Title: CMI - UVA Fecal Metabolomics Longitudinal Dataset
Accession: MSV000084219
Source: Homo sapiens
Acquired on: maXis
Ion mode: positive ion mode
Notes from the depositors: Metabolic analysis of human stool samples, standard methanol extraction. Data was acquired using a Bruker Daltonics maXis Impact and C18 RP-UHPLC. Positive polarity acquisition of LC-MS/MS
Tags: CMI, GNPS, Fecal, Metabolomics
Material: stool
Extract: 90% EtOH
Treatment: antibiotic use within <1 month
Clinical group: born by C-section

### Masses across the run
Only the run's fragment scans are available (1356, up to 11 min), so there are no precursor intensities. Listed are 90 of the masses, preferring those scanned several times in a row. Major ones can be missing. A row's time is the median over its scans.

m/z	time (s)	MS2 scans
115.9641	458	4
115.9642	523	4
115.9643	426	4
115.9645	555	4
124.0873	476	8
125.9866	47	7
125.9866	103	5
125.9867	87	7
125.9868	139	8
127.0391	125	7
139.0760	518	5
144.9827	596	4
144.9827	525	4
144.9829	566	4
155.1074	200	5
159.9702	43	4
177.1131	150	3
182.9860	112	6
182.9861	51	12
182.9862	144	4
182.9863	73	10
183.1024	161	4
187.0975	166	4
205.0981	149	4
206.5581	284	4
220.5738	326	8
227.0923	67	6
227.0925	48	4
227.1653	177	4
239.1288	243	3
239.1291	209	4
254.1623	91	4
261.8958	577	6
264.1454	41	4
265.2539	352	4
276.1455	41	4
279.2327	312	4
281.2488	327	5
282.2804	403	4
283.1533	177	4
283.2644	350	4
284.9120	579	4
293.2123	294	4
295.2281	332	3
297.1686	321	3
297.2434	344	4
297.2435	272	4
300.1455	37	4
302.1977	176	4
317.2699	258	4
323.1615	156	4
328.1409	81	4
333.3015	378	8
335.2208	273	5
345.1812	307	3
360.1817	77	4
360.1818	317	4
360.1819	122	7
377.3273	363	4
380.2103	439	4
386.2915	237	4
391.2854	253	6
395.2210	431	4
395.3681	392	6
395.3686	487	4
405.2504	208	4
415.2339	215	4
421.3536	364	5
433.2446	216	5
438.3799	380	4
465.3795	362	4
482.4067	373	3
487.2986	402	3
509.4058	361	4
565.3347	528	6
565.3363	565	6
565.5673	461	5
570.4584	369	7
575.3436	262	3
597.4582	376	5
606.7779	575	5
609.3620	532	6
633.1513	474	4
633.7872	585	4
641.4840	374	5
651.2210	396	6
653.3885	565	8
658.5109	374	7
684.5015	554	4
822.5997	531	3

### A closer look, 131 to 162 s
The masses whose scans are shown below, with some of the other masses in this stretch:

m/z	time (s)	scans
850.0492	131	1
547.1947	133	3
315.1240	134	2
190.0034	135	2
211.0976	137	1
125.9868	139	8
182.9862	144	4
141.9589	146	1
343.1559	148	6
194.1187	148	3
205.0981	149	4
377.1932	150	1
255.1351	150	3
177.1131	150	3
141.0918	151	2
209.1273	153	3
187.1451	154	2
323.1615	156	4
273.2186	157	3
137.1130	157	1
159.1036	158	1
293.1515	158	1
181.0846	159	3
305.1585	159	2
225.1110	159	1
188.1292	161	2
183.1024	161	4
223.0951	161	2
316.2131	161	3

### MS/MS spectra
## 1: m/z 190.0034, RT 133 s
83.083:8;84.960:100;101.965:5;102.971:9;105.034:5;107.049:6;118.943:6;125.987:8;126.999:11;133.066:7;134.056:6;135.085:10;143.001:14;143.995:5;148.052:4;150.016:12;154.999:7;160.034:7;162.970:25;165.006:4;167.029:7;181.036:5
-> Likely inorganic or metal-containing ion. This scan alone may not settle the call. Confidence 0.77.

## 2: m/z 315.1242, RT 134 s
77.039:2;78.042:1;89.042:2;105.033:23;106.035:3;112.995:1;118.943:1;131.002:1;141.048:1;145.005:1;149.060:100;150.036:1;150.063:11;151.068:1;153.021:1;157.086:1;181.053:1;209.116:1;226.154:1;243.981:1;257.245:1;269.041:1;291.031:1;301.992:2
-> Tentative composition C18H19O5+. This ion alone may not settle the call. Confidence 0.83.

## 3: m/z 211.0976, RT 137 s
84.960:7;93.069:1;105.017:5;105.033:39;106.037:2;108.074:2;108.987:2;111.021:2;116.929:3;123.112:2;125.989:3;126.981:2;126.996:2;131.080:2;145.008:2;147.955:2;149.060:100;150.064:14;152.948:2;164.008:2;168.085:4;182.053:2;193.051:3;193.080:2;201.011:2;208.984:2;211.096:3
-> [M+H]+ of C11H14O4, probably 2-(2-Hydroxyethoxy)ethyl benzoate, O=C(OCCOCCO)c1ccccc1. Confidence 0.77. Class: Benzene and substituted derivatives. This scan alone may not settle the call.
Possible structures for C11H14O4 [M+H]+ (probability): 2-(2-Hydroxyethoxy)ethyl benzoate, O=C(OCCOCCO)c1ccccc1, p=77%; something else, p=23%

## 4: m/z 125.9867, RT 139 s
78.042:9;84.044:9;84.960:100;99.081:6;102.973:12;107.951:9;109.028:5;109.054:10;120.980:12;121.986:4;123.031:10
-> Probably not a sample metabolite as such: calcium adduct ion, CaC3H4NO2+. Confidence 0.65.

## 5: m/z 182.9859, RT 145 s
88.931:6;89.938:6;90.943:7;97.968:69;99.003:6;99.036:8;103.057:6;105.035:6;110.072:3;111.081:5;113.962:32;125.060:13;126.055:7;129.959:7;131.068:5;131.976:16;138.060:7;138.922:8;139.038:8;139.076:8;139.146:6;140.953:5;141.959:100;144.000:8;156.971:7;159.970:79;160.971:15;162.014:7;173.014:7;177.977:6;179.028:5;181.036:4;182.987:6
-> Likely inorganic or metal-containing ion. Confidence 0.80.

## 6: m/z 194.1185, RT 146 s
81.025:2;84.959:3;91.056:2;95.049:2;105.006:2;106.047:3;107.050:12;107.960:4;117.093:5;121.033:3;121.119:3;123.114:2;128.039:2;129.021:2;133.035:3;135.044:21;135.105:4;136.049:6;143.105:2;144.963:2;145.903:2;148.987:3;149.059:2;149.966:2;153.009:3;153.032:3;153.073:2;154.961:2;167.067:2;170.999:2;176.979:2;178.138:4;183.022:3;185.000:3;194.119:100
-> Precursor loses C3H9N to 135.044. C11H16NO2+; most likely C11H15NO2 as [M+H]+. No structure assigned.

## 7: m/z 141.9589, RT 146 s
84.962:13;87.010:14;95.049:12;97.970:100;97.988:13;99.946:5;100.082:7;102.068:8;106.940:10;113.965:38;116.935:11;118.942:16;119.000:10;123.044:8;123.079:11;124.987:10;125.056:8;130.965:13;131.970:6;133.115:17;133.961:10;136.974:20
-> Likely inorganic or metal-containing ion. This scan alone may not settle the call. Confidence 0.77.

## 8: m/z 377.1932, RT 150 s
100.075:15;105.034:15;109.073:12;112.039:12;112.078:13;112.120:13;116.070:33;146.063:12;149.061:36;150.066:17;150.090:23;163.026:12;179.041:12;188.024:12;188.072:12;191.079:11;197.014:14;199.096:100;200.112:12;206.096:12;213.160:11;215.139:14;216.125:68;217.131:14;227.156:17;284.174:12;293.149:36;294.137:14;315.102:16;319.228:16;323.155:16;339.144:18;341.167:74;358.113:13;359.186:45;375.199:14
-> Precursor loses C6H10O5 to 215.139. Tentative composition C16H29N2O8+. This scan alone may not settle the call.

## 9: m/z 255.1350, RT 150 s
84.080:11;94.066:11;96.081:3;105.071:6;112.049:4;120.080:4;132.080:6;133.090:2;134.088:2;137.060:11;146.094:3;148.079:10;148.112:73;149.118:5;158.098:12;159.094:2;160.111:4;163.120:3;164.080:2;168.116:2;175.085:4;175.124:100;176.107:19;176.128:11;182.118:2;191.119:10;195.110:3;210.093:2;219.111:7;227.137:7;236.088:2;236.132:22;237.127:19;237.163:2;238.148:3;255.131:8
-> Tentatively pyrraline, NC(CCCCn1c(C=O)ccc1CO)C(=O)O (C12H18N2O4, [M+H]+). Confidence 0.67.
Possible structures for C12H18N2O4 [M+H]+ (probability): pyrraline, NC(CCCCn1c(C=O)ccc1CO)C(=O)O, p=67%; NC(CCCCc1cc(CO)[nH]c1C=O)C(=O)O, p=4%; something else, p=29%

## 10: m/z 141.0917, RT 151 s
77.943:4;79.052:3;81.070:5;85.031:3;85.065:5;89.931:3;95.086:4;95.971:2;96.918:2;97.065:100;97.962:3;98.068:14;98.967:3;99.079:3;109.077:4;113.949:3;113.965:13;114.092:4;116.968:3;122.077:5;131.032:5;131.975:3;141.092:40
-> Composition C8H13O2+; not identified further. This scan alone may not settle the call. Confidence 0.97.

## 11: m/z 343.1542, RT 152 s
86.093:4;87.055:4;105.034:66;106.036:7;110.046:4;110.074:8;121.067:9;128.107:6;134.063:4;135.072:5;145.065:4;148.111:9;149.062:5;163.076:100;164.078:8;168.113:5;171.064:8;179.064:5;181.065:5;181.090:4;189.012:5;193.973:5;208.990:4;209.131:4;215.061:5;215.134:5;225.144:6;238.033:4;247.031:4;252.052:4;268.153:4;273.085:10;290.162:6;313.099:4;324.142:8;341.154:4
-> [M+H]+ of C20H22O5; probably Di(propylene glycol) dibenzoate, CC(COCC(C)OC(=O)c1ccccc1)OC(=O)c1ccccc1 or a near isomer. Confidence 0.75.
Possible structures for C20H22O5 [M+H]+ (probability): Di(propylene glycol) dibenzoate, CC(COCC(C)OC(=O)c1ccccc1)OC(=O)c1ccccc1, p=43%; 2-(2-benzoyloxypropoxy)propyl benzoate, CC(COC(=O)c1ccccc1)OCC(C)OC(=O)c1ccccc1, p=22%; 3-(3-benzoyloxypropoxy)propyl benzoate, O=C(OCCCOCCCOC(=O)c1ccccc1)c1ccccc1, p=10%; something else, p=25%

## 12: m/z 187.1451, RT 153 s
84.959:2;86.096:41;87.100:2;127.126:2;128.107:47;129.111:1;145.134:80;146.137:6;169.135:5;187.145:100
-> Best structure, with high confidence: N-(5-acetamidopentyl)acetamide, CC(=O)NCCCCCNC(C)=O (C9H18N2O2, [M+H]+). Confidence 1.00.
Possible structures for C9H18N2O2 [M+H]+ (probability): N-(5-acetamidopentyl)acetamide, CC(=O)NCCCCCNC(C)=O, p=100%; something else, p=0%

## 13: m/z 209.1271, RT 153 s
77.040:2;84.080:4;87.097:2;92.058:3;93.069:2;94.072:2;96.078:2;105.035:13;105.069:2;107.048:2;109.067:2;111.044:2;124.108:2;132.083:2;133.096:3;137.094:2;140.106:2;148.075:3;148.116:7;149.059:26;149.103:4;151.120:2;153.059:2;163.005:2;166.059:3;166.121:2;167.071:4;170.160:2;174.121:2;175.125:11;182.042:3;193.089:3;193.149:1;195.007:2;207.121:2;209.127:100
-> Comes out with scan 12, and the two masses fit one molecule, C9H18N2O2, as [M+H]+ there and [M+Na]+ here. [M+Na]+ of C9H18N2O2; a weak lead is N-(5-acetamidopentyl)acetamide, CC(=O)NCCCCCNC(C)=O or something close to it. This ion alone may not settle the call. Confidence 0.56.

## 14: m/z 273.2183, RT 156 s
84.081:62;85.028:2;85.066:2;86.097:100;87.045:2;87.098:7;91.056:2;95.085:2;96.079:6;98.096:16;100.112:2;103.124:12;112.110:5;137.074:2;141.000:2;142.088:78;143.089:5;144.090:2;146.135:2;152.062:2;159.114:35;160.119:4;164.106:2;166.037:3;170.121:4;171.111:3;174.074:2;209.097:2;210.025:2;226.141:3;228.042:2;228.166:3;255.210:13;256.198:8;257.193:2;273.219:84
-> C14H29N2O3+; most likely C14H28N2O3 as [M+H]+. No structure assigned. Confidence 0.87.

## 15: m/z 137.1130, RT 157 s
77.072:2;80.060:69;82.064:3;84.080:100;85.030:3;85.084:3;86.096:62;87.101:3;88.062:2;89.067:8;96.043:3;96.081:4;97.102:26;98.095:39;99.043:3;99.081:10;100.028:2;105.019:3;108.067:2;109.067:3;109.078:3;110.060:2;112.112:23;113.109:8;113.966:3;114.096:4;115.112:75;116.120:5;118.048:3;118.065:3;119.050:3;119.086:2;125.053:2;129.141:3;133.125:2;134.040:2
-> Unassigned.

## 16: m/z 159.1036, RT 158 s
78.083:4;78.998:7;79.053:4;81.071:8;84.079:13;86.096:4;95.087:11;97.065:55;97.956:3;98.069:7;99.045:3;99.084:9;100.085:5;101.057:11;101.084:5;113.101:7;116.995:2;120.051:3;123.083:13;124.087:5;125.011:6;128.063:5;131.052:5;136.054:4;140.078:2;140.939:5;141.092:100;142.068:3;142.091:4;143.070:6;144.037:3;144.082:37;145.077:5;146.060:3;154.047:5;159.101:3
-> Precursor loses H2O to 141.092, 2 H2O to 123.083, CH2O2 + H2O to 95.087. By mass alone: 95.087 C7H11+, 81.071 C6H9+.

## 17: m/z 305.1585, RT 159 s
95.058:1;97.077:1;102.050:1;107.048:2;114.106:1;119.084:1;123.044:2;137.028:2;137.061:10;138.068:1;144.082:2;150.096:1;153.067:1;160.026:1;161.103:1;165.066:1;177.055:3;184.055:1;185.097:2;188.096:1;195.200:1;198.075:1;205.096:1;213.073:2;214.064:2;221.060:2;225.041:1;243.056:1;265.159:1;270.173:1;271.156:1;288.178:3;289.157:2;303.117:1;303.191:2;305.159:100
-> By mass alone: 97.077 C5H9N2+.

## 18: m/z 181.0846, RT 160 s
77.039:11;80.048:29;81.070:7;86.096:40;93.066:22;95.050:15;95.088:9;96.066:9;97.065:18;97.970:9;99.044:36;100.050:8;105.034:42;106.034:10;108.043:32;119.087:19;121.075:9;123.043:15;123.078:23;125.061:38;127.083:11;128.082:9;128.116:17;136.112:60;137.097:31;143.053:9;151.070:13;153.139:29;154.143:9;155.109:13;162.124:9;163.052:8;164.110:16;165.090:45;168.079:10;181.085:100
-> By mass alone: 81.070 C6H9+.

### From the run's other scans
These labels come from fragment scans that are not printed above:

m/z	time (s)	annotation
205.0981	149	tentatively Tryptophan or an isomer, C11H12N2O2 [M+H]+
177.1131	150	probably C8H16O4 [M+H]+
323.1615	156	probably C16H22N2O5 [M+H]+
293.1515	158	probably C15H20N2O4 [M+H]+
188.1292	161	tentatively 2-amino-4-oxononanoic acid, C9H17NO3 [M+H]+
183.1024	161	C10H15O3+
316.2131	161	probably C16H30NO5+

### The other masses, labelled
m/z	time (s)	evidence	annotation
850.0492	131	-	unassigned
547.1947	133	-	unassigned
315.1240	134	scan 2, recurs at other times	tentatively C18H19O5+ (perhaps background, or a peak's tail)
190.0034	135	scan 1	probably an inorganic or metal-containing ion
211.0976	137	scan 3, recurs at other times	likely 2-(2-Hydroxyethoxy)ethyl benzoate, C11H14O4 [M+H]+, usually a lab contaminant (perhaps background, or a peak's tail)
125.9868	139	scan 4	probably a calcium adduct ion
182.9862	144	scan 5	probably an inorganic or metal-containing ion
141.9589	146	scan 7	probably an inorganic or metal-containing ion
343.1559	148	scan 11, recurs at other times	likely Di(propylene glycol) dibenzoate or an isomer, C20H22O5 [M+H]+, usually a lab contaminant (perhaps background, or a peak's tail)
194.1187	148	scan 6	probably C11H15NO2 [M+H]+
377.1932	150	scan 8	tentatively C16H29N2O8+
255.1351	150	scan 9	tentatively pyrraline, C12H18N2O4 [M+H]+
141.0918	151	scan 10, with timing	probably [M+H-2H2O]+ of the molecule that gives 177.1131 (C8H16O4)
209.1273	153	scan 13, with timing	probably [M+Na]+ of the molecule that gives 187.1451 (N-(5-acetamidopentyl)acetamide)
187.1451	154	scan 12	N-(5-acetamidopentyl)acetamide, C9H18N2O2 [M+H]+
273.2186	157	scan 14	probably C14H28N2O3 [M+H]+
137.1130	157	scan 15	unassigned
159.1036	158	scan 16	unassigned
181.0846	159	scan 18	unassigned
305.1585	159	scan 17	unassigned
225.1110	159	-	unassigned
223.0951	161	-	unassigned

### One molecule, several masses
- At 150 s, 2 masses probably come from one molecule, C8H16O4: 177.1131 [M+H]+ and 141.0918 [M+H-2H2O]+.
- At 154 s, 2 masses probably come from one molecule, N-(5-acetamidopentyl)acetamide (C9H18N2O2): 187.1451 [M+H]+ and 209.1273 [M+Na]+.